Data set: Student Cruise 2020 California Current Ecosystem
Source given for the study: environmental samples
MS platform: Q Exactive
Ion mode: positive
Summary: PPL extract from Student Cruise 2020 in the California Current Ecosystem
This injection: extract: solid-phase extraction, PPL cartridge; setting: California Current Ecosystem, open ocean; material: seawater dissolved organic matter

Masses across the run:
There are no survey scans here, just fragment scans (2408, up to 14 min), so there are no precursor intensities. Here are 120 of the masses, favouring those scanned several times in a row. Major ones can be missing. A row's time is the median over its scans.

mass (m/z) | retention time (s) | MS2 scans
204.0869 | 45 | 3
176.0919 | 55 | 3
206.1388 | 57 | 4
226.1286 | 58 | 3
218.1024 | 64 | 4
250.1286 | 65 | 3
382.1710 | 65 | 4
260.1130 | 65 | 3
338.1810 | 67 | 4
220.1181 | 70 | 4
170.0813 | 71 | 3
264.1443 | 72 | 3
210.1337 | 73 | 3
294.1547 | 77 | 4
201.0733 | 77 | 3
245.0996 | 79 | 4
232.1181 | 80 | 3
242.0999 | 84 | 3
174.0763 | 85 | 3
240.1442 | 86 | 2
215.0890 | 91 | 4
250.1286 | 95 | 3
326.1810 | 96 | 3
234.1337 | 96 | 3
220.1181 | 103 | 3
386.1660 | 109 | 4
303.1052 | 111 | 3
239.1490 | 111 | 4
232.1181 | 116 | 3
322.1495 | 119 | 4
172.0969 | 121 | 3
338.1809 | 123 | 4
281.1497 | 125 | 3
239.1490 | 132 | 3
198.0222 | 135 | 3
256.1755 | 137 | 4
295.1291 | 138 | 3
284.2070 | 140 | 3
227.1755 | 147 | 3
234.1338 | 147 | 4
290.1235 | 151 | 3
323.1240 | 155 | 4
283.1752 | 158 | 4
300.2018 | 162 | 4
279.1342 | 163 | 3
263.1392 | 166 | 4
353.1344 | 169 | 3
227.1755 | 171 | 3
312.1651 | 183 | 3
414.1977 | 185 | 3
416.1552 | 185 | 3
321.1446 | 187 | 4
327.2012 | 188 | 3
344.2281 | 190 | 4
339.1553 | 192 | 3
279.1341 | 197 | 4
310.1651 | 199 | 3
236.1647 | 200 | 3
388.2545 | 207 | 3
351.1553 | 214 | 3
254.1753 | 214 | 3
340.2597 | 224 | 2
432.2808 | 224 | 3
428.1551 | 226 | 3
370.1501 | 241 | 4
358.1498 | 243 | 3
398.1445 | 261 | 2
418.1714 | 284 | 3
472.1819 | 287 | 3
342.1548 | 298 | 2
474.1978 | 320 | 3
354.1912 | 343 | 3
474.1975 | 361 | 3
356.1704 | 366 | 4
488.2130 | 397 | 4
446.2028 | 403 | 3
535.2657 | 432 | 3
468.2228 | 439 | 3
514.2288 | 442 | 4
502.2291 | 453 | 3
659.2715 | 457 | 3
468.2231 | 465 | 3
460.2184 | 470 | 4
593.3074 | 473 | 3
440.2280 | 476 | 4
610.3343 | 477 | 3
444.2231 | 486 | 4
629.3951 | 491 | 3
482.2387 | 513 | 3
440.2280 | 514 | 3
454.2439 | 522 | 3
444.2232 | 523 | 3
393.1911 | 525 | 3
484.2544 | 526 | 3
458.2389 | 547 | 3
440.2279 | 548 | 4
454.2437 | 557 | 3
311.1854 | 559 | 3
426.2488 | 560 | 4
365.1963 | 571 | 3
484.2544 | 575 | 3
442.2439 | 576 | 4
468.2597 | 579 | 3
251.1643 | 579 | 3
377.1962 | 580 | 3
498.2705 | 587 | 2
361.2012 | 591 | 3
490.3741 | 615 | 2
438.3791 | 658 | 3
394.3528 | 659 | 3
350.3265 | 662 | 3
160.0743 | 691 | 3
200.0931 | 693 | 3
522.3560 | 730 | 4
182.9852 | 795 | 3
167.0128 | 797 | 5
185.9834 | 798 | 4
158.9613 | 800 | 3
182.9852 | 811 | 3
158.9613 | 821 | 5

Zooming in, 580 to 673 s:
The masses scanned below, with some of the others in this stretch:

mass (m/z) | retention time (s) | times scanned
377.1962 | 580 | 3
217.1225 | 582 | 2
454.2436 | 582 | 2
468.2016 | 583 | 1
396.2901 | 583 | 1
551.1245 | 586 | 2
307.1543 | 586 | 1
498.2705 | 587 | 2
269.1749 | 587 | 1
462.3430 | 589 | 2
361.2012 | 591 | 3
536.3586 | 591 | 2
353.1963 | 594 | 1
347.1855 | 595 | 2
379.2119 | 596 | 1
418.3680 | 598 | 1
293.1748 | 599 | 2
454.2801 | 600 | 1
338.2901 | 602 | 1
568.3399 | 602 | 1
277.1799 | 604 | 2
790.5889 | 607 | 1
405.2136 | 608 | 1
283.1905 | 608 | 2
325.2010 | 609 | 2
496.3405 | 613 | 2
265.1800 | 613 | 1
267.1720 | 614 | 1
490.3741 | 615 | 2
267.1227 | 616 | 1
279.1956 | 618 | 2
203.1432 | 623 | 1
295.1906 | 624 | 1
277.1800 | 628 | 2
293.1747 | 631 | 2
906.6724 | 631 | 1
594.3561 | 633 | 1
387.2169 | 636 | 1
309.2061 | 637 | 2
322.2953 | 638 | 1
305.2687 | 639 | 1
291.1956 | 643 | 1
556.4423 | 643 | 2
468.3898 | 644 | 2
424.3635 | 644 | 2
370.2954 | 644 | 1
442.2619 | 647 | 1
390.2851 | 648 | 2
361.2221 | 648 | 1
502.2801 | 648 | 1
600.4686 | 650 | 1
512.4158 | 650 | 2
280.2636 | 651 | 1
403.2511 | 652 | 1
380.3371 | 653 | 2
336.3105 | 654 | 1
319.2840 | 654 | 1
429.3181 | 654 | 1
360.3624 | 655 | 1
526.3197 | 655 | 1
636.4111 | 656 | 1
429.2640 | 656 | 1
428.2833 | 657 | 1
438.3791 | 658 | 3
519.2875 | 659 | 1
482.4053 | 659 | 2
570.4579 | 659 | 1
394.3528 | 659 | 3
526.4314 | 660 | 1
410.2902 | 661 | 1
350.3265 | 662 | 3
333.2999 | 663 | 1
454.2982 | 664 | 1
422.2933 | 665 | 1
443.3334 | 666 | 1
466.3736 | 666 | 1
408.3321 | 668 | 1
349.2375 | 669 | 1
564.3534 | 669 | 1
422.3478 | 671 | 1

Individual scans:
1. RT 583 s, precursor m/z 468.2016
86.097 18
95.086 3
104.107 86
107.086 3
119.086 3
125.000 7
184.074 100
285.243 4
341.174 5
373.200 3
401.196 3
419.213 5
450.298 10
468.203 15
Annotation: Small ions: 104.107 C5H14NO+, 86.097 C5H12N+. No formula scored well. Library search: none.

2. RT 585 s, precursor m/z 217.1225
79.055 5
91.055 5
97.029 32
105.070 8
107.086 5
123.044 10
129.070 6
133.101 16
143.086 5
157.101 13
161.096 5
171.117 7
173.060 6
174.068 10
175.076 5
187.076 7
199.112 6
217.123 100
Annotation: Composition C14H17O2+; not identified further. Confidence 1.00.
Fragment ions:
- 79.055 C6H7+
- 91.055 C7H7+
- 97.029 C5H5O2+
- 105.070 C8H9+
- 107.086 C8H11+
- 123.044 C7H7O2+
- 129.070 C10H9+
- 133.101 C10H13+
- 143.086 C11H11+
- 157.101 C12H13+
- 161.096 C11H13O+
- 171.117 C13H15+
- 173.060 C11H9O2+
- 174.068 C11H10O2+•
- 175.076 C11H11O2+
- 187.076 C12H11O2+
- 199.112 C14H15O+
- 217.123 precursor

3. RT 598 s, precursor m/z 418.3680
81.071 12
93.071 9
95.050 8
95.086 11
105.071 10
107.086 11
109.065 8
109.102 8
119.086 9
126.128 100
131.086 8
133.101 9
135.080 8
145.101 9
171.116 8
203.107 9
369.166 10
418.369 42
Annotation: Formula candidates: C27H48NO2+, score 0.86. Top candidate: [M+H]+ of C27H47NO2. Under C27H48NO2+: assigned ions: 203.107 C13H15O2+, 145.101 C11H13+, 135.080 C9H11O+, 133.101 C10H13+, 131.086 C10H11+, 126.128 C8H16N+, 119.086 C9H11+, 109.102 C8H13+, 109.065 C7H9O+, 107.086 C8H11+, 105.071 C8H9+, 95.086 C7H11+, 95.050 C6H7O+, 93.071 C7H9+, 81.071 C6H9+. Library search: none.

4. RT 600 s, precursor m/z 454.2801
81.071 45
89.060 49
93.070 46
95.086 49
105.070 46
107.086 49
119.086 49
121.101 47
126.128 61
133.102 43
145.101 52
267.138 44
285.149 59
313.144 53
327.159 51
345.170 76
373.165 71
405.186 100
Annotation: Composition C24H40NO7+; not identified further. Confidence 1.00.
Fragment ions:
- 81.071 C6H9+
- 93.070 C7H9+
- 95.086 C7H11+
- 105.070 C8H9+
- 107.086 C8H11+
- 119.086 C9H11+
- 121.101 C9H13+
- 133.102 C10H13+
- 145.101 C11H13+

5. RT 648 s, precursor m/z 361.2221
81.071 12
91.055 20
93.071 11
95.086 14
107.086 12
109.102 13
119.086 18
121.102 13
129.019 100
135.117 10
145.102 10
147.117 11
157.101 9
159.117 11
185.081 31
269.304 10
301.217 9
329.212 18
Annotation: Tentatively Tributyl citrate, CCCCOC(=O)CC(O)(CC(=O)OCCCC)C(=O)OCCCC (C18H32O7, [M+H]+). Confidence 0.62. Likely class: Carboxylic acids and derivatives.
Fragment ions:
- 81.071 C6H9+
- 91.055 C7H7+
- 93.071 C7H9+
- 95.086 C7H11+
- 107.086 C8H11+
- 109.102 C8H13+
- 119.086 C9H11+
- 121.102 C9H13+
- 129.019 C5H5O4+
- 135.117 C10H15+
- 145.102 C11H13+
- 147.117 C11H15+
- 157.101 C12H13+
- 159.117 C12H15+
- 185.081 C9H13O4+
Chance of each structure for C18H32O7 [M+H]+:
- Tributyl citrate, CCCCOC(=O)CC(O)(CC(=O)OCCCC)C(=O)OCCCC: 0.62
- something else: 0.38

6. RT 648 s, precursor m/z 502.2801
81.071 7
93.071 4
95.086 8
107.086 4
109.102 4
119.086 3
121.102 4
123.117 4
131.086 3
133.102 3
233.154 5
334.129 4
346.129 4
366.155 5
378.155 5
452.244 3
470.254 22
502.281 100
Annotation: C28H40NO7+; most likely C28H39NO7 as [M+H]+. No structure assigned. Confidence 0.71.
Fragment ions:
- 81.071 C6H9+
- 93.071 C7H9+
- 95.086 C7H11+
- 107.086 C8H11+
- 109.102 C8H13+
- 119.086 C9H11+
- 121.102 C9H13+
- 123.117 C9H15+
- 131.086 C10H11+
- 133.102 C10H13+
- 233.154 C15H21O2+
- 334.129 C17H20NO6+
- 346.129 C18H20NO6+
- 366.155 C18H24NO7+
- 378.155 C19H24NO7+
- 452.244 C27H34NO5+
- 470.254 C27H36NO6+
- 502.281 precursor

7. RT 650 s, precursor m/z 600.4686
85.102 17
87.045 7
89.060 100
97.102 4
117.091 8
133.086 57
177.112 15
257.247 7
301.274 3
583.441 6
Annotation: Tentatively CCCCCCCCCCOCC(C)OCC(C)OCCOCCOCCOCCOCCOCCOCCO or a related isomer (C30H62O10, [M+NH4]+). Confidence 0.50. Likely class: Organooxygen compounds.
Fragment ions:
- 85.102 C6H13+
- 87.045 C4H7O2+
- 89.060 C4H9O2+
- 117.091 C6H13O2+
- 133.086 C6H13O3+
- 177.112 C8H17O4+

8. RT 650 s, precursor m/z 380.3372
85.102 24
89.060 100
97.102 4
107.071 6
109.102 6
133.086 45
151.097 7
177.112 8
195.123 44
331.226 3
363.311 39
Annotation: Likely 3,6,9,12-Tetraoxatetracosan-1-ol, CCCCCCCCCCCCOCCOCCOCCOCCO or a close isomer (C20H42O5, [M+NH4]+). Confidence 0.82. Likely class: Organooxygen compounds.
Fragment ions:
- 85.102 C6H13+
- 107.071 C4H11O3+
- 109.102 C8H13+
- 151.097 C6H15O4+
- 195.123 C8H19O5+
- 363.311 C20H43O5+

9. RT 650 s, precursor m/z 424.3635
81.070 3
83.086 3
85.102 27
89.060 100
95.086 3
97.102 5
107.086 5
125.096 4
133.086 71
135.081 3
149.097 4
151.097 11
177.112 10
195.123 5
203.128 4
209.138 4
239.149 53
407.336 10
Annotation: Tentatively Laureth-5, CCCCCCCCCCCCOCCOCCOCCOCCOCCO or a related isomer (C22H46O6, [M+NH4]+). Confidence 0.65. Likely class: Organooxygen compounds.
Fragment ions:
- 85.102 C6H13+
- 97.102 C7H13+
- 107.086 C8H11+
- 151.097 C6H15O4+
- 195.123 C8H19O5+
- 239.149 C10H23O6+

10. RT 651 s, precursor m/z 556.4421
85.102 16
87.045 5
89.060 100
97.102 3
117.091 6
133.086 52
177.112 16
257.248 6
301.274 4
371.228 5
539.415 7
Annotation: Tentatively Octaethylene glycol monododecyl ether, CCCCCCCCCCCCOCCOCCOCCOCCOCCOCCOCCOCCO or a related isomer (C28H58O9, [M+NH4]+). Confidence 0.58. Likely class: Organooxygen compounds.
Fragment ions:
- 85.102 C6H13+
- 87.045 C4H7O2+
- 89.060 C4H9O2+
- 117.091 C6H13O2+
- 133.086 C6H13O3+
- 177.112 C8H17O4+
- 257.248 C16H33O2+
- 371.228 C16H35O9+
- 539.415 C28H59O9+

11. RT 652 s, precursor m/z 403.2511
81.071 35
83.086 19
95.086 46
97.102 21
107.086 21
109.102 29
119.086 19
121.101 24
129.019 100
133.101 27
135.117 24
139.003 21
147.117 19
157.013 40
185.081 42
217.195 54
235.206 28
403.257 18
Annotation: Ion formula probably C21H39O5S+. Another ion of the same compound would help confirm this. Confidence 0.68.
Fragment ions:
- 81.071 C6H9+
- 83.086 C6H11+
- 95.086 C7H11+
- 97.102 C7H13+
- 107.086 C8H11+
- 109.102 C8H13+
- 119.086 C9H11+
- 121.101 C9H13+
- 129.019 C5H5O4+
- 133.101 C10H13+
- 135.117 C10H15+
- 147.117 C11H15+
- 157.013 C6H5O5+
- 185.081 C9H13O4+
- 217.195 C16H25+
- 403.257 precursor

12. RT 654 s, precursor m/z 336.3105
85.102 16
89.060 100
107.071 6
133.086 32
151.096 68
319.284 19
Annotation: Likely Triethylene Glycol Monododecyl Ether, CCCCCCCCCCCCOCCOCCOCCO or a close isomer (C18H38O4, [M+NH4]+). Confidence 0.72. Likely class: Organooxygen compounds.
Fragment ions:
- 85.102 C6H13+
- 107.071 C4H11O3+
- 151.096 C6H15O4+

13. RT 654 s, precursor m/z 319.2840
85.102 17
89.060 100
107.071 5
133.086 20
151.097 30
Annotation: Elutes with scan 12, and the two masses fit one molecule, C18H38O4, as [M+NH4]+ there and [M+H]+ here. Putatively Triethylene Glycol Monododecyl Ether (C18H38O4, [M+H]+): CCCCCCCCCCCCOCCOCCOCCO Branching and double-bond position are not determined by this spectrum.
Fragment ions:
- 85.102 C6H13+
- 107.071 C4H11O3+
- 151.097 C6H15O4+

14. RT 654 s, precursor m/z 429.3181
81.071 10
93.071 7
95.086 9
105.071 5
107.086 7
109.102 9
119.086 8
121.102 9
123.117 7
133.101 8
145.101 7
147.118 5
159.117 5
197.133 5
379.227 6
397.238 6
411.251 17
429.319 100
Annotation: Ion formula probably C22H46NaO6+. Another ion of the same compound would help confirm this. Confidence 0.90.
Fragment ions:
- 81.071 C6H9+
- 93.071 C7H9+
- 95.086 C7H11+
- 105.071 C8H9+
- 107.086 C8H11+
- 109.102 C8H13+
- 119.086 C9H11+
- 121.102 C9H13+
- 123.117 C9H15+
- 133.101 C10H13+
- 145.101 C11H13+
- 147.118 C11H15+
- 159.117 C12H15+
- 429.319 precursor

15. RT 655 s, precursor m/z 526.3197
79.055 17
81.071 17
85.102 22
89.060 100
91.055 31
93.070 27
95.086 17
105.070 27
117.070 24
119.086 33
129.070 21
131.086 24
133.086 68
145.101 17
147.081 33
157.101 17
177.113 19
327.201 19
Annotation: Ion formula probably C28H48NO6S+. Confidence 0.87.
Fragment ions:
- 79.055 C6H7+
- 81.071 C6H9+
- 85.102 C6H13+
- 91.055 C7H7+
- 93.070 C7H9+
- 95.086 C7H11+
- 105.070 C8H9+
- 117.070 C9H9+
- 119.086 C9H11+
- 129.070 C10H9+
- 131.086 C10H11+
- 145.101 C11H13+
- 147.081 C10H11O+
- 157.101 C12H13+
- 327.201 C18H31O3S+

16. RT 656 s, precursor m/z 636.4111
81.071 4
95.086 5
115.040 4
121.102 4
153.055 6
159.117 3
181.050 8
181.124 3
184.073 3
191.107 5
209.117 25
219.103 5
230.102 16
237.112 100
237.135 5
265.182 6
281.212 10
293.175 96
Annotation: Ion formula probably C35H58NO9+. Confidence 0.62.
Fragment ions:
- 95.086 C7H11+
- 115.040 C5H7O3+
- 153.055 C8H9O3+
- 181.050 C9H9O4+
- 191.107 C12H15O2+
- 209.117 C12H17O3+
- 219.103 C13H15O3+
- 230.102 C10H16NO5+
- 237.112 C13H17O4+
- 265.182 C16H25O3+
- 281.212 C17H29O3+
- 293.175 C17H25O4+

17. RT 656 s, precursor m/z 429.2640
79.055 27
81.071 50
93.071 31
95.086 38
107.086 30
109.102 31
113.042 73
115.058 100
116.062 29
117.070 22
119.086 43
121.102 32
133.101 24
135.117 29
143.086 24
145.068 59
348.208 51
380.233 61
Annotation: Small ions: 143.086 C11H11+, 135.117 C10H15+, 133.101 C10H13+, 121.102 C9H13+, 119.086 C9H11+, 117.070 C9H9+, 109.102 C8H13+, 107.086 C8H11+, 95.086 C7H11+, 93.071 C7H9+, 81.071 C6H9+, 79.055 C6H7+. No formula scored well. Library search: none.

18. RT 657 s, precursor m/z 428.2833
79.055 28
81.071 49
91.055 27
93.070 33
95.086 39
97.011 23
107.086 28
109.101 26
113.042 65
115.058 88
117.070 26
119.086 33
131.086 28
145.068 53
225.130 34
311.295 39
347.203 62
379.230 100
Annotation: C23H42NO4S+; most likely C23H38O4S as [M+NH4]+. No structure assigned. Confidence 0.95.
Fragment ions:
- 79.055 C6H7+
- 81.071 C6H9+
- 91.055 C7H7+
- 93.070 C7H9+
- 95.086 C7H11+
- 97.011 C5H5S+
- 107.086 C8H11+
- 109.101 C8H13+
- 113.042 C6H9S+
- 115.058 C6H11S+
- 117.070 C9H9+
- 119.086 C9H11+
- 131.086 C10H11+
- 145.068 C7H13OS+
- 311.295 C20H39O2+

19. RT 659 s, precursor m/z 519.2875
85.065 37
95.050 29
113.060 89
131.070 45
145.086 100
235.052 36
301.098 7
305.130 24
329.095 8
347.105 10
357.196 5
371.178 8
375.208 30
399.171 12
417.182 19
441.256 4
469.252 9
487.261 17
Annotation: Small ions: 131.070 C6H11O3+, 113.060 C6H9O2+, 95.050 C6H7O+, 85.065 C5H9O+. No formula scored well. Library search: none.

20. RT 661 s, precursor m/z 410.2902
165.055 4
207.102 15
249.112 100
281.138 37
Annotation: Formula candidates: C23H40NO5+, score 0.36. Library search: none.

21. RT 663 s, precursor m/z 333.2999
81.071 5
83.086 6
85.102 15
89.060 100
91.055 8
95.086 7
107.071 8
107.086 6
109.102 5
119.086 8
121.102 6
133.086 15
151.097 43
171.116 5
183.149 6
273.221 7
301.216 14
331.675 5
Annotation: Tentatively 2-[2-(2-tridecoxyethoxy)ethoxy]ethanol, CCCCCCCCCCCCCOCCOCCOCCO or a related isomer (C19H40O4, [M+H]+). Confidence 0.58. Likely class: Organooxygen compounds.
Fragment ions:
- 81.071 C6H9+
- 83.086 C6H11+
- 85.102 C6H13+
- 91.055 C7H7+
- 95.086 C7H11+
- 107.071 C4H11O3+
- 107.086 C8H11+
- 109.102 C8H13+
- 119.086 C9H11+
- 121.102 C9H13+
- 151.097 C6H15O4+

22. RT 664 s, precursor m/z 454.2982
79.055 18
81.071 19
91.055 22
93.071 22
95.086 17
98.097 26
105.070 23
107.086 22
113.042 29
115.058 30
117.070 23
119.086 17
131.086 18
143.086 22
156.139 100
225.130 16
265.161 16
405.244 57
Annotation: Ion formula probably C25H44NO4S+. Confidence 0.80.
Fragment ions:
- 79.055 C6H7+
- 81.071 C6H9+
- 91.055 C7H7+
- 93.071 C7H9+
- 95.086 C7H11+
- 105.070 C8H9+
- 107.086 C8H11+
- 113.042 C6H9S+
- 115.058 C6H11S+
- 117.070 C9H9+
- 119.086 C9H11+
- 131.086 C10H11+
- 143.086 C11H11+
- 156.139 C9H18NO+

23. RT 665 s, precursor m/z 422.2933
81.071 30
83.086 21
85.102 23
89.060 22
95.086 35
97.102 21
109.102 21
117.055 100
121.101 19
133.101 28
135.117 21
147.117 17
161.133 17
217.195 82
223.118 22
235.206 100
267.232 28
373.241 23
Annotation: C21H44NO5S+; most likely C21H40O5S as [M+NH4]+. No structure assigned. Confidence 0.85.
Fragment ions:
- 81.071 C6H9+
- 83.086 C6H11+
- 85.102 C6H13+
- 95.086 C7H11+
- 97.102 C7H13+
- 109.102 C8H13+
- 117.055 C5H9O3+
- 121.101 C9H13+
- 133.101 C10H13+
- 135.117 C10H15+
- 147.117 C11H15+
- 161.133 C12H17+
- 217.195 C16H25+
- 373.241 C20H37O4S+

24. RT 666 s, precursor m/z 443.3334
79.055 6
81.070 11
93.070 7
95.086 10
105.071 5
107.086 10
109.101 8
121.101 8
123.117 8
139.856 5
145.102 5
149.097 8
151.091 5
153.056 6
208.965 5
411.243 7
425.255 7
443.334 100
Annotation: Ion formula probably C23H48NaO6+. Another ion of the same compound would help confirm this. Confidence 0.71.
Fragment ions:
- 79.055 C6H7+
- 81.070 C6H9+
- 93.070 C7H9+
- 95.086 C7H11+
- 105.071 C8H9+
- 107.086 C8H11+
- 109.101 C8H13+
- 121.101 C9H13+
- 123.117 C9H15+
- 145.102 C11H13+
- 149.097 C10H13O+
- 443.334 precursor

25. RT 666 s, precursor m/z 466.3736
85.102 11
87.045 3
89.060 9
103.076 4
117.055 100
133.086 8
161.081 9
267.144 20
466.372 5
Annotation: Tentatively CCCCCCCCCCCCCOCCOCCOCCOCCOCC(=O)OC or a related isomer (C24H48O7, [M+NH4]+). Confidence 0.62. Likely class: Carboxylic acids and derivatives.
Fragment ions:
- 85.102 C6H13+
- 103.076 C5H11O2+
- 117.055 C5H9O3+
- 161.081 C7H13O4+
- 267.144 C11H23O7+
- 466.372 precursor

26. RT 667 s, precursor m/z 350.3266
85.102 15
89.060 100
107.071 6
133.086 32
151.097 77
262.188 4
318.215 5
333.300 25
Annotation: Elutes with scan 21, and together they fit one molecule, C19H40O4, as [M+H]+ there and [M+NH4]+ here. Tentatively 2-[2-(2-tridecoxyethoxy)ethoxy]ethanol, CCCCCCCCCCCCCOCCOCCOCCO or a related isomer (C19H40O4, [M+NH4]+). Confidence 0.56. Likely class: Organooxygen compounds.
Fragment ions:
- 85.102 C6H13+
- 107.071 C4H11O3+
- 151.097 C6H15O4+
- 333.300 C19H41O4+

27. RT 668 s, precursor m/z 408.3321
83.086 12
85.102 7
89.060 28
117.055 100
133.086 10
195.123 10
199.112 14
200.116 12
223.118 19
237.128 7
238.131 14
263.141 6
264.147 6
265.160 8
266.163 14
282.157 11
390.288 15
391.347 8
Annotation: Small ions: 133.086 C6H13O3+, 117.055 C5H9O3+, 89.060 C4H9O2+, 85.102 C6H13+, 83.086 C6H11+. Formula candidates: C21H46NO6+, score 0.47. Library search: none.

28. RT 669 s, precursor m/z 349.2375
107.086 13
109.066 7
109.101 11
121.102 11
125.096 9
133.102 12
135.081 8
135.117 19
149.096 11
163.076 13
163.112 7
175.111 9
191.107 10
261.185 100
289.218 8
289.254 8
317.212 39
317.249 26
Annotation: C21H33O4+; most likely C21H32O4 as [M+H]+. No structure assigned. Confidence 0.85.
Fragment ions:
- 107.086 C8H11+
- 109.066 C7H9O+
- 109.101 C8H13+
- 121.102 C9H13+
- 125.096 C8H13O+
- 133.102 C10H13+
- 135.081 C9H11O+
- 135.117 C10H15+
- 149.096 C10H13O+
- 163.076 C10H11O2+
- 163.112 C11H15O+
- 191.107 C12H15O2+
- 261.185 C17H25O2+
- 289.218 C19H29O2+
- 317.212 C20H29O3+

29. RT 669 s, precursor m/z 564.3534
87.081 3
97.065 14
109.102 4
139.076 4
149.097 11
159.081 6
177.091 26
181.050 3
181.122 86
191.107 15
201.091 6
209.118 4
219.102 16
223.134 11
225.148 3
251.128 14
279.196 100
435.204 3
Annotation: C31H50NO8+; most likely C31H46O8 as [M+NH4]+. No structure assigned. Confidence 0.72.
Fragment ions:
- 97.065 C6H9O+
- 109.102 C8H13+
- 149.097 C10H13O+
- 159.081 C11H11O+
- 177.091 C11H13O2+
- 181.122 C11H17O2+
- 191.107 C12H15O2+
- 201.091 C13H13O2+
- 219.102 C13H15O3+
- 223.134 C13H19O3+
- 279.196 C17H27O3+

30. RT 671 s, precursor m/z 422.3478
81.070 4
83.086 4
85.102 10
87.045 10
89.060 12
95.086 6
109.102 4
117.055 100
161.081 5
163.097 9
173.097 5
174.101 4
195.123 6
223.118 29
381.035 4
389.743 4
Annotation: Tentatively methyl 2-[2-[2-(2-tridecoxyethoxy)ethoxy]ethoxy]acetate, CCCCCCCCCCCCCOCCOCCOCCOCC(=O)OC or a related isomer (C22H44O6, [M+NH4]+). Confidence 0.60. Likely class: Carboxylic acids and derivatives.
Fragment ions:
- 81.070 C6H9+
- 85.102 C6H13+
- 87.045 C4H7O2+
- 95.086 C7H11+
- 117.055 C5H9O3+
- 161.081 C7H13O4+
- 163.097 C7H15O4+
- 173.097 C12H13O+
- 195.123 C8H19O5+
- 223.118 C9H19O6+

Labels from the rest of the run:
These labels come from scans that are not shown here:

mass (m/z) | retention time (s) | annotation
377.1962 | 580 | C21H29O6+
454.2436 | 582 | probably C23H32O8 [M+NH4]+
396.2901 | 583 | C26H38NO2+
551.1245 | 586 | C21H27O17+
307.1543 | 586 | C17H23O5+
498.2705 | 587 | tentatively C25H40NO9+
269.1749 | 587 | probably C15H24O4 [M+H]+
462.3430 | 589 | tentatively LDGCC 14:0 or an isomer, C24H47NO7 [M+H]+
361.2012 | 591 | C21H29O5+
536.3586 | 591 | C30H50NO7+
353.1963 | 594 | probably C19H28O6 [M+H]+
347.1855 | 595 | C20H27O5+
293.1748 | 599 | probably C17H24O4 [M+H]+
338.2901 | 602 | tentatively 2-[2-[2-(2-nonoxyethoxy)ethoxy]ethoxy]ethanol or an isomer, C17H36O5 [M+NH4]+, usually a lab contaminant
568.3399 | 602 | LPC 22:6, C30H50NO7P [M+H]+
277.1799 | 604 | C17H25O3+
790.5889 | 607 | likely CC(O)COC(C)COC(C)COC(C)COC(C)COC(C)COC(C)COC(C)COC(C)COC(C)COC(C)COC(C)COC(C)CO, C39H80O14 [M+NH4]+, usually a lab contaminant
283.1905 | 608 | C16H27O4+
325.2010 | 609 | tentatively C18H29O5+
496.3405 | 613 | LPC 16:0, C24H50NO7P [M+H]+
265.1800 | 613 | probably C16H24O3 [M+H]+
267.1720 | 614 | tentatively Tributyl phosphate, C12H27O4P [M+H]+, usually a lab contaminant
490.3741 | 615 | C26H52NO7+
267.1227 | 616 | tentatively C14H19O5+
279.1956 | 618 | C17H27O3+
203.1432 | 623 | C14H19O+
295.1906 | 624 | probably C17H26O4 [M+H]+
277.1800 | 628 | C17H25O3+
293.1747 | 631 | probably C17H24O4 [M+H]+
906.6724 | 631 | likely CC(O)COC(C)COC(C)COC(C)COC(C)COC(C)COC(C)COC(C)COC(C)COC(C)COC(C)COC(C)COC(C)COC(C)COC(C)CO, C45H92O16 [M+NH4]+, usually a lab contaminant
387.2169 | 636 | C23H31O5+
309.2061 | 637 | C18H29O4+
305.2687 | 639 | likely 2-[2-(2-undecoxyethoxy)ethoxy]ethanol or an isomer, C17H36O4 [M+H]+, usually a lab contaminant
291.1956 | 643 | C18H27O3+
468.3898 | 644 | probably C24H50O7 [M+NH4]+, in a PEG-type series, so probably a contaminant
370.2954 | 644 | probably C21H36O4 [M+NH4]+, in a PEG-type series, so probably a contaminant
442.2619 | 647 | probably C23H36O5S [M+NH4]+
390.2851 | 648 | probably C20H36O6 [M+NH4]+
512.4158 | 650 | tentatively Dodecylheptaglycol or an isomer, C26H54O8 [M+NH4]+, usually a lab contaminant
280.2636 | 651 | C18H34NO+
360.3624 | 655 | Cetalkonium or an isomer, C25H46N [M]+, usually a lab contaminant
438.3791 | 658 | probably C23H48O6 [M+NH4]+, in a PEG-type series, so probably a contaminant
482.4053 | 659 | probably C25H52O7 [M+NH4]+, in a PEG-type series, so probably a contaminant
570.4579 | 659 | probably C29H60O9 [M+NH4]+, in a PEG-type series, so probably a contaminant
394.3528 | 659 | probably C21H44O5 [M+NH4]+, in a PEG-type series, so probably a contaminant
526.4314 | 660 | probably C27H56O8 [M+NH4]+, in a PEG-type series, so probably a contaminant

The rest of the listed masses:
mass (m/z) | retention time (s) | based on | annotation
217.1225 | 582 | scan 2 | C14H17O2+
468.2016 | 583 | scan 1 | unknown
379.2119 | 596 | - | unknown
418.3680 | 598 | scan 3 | unknown
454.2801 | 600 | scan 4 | C24H40NO7+
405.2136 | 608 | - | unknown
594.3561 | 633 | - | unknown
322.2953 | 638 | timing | probably [M+NH4]+ of the molecule that gives 305.2687 (likely 2-[2-(2-undecoxyethoxy)ethoxy]ethanol or an isomer), usually a lab contaminant
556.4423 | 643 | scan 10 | tentatively Octaethylene glycol monododecyl ether or an isomer, C28H58O9 [M+NH4]+, usually a lab contaminant
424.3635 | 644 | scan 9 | tentatively Laureth-5 or an isomer, C22H46O6 [M+NH4]+, usually a lab contaminant
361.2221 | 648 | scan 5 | tentatively Tributyl citrate, C18H32O7 [M+H]+, usually a lab contaminant
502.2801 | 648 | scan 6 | probably C28H39NO7 [M+H]+
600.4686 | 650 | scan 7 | tentatively CCCCCCCCCCOCC(C)OCC(C)OCCOCCOCCOCCOCCOCCOCCO or an isomer, C30H62O10 [M+NH4]+, usually a lab contaminant
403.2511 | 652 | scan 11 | tentatively C21H39O5S+
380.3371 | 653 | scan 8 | likely 3,6,9,12-Tetraoxatetracosan-1-ol or an isomer, C20H42O5 [M+NH4]+, usually a lab contaminant
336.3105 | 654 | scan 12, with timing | probably [M+NH4]+ of the molecule that gives 319.2840 (putatively Triethylene Glycol Monododecyl Ether or an isomer), usually a lab contaminant
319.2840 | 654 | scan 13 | putatively Triethylene Glycol Monododecyl Ether or an isomer, C18H38O4 [M+H]+, usually a lab contaminant
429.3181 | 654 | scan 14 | tentatively C22H46NaO6+
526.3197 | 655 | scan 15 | tentatively C28H48NO6S+
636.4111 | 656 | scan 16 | tentatively C35H58NO9+
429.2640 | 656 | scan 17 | unknown
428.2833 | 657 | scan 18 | probably C23H38O4S [M+NH4]+
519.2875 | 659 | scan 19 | unknown
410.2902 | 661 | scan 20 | unknown
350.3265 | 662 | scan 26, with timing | probably [M+NH4]+ of the molecule that gives 333.2999 (tentatively 2-[2-(2-tridecoxyethoxy)ethoxy]ethanol or an isomer), usually a lab contaminant
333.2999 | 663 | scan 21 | tentatively 2-[2-(2-tridecoxyethoxy)ethoxy]ethanol or an isomer, C19H40O4 [M+H]+, usually a lab contaminant
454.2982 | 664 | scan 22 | tentatively C25H44NO4S+
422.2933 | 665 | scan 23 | probably C21H40O5S [M+NH4]+
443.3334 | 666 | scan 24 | tentatively C23H48NaO6+
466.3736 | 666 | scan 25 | tentatively CCCCCCCCCCCCCOCCOCCOCCOCCOCC(=O)OC or an isomer, C24H48O7 [M+NH4]+, usually a lab contaminant
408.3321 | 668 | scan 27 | unknown
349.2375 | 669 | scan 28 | probably C21H32O4 [M+H]+
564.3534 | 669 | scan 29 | probably C31H46O8 [M+NH4]+
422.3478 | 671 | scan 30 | tentatively methyl 2-[2-[2-(2-tridecoxyethoxy)ethoxy]ethoxy]acetate or an isomer, C22H44O6 [M+NH4]+, usually a lab contaminant

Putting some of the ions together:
- At 639 s, 2 masses probably come from one molecule, likely 2-[2-(2-undecoxyethoxy)ethoxy]ethanol or an isomer (C17H36O4), usually a lab contaminant: 305.2687 [M+H]+ and 322.2953 [M+NH4]+.
- At 654 s, 2 masses probably come from one molecule, putatively Triethylene Glycol Monododecyl Ether or an isomer (C18H38O4), usually a lab contaminant: 319.2840 [M+H]+ and 336.3105 [M+NH4]+.
- At 663 s, 2 masses probably come from one molecule, tentatively 2-[2-(2-tridecoxyethoxy)ethoxy]ethanol or an isomer (C19H40O4), usually a lab contaminant: 333.2999 [M+H]+ and 350.3265 [M+NH4]+.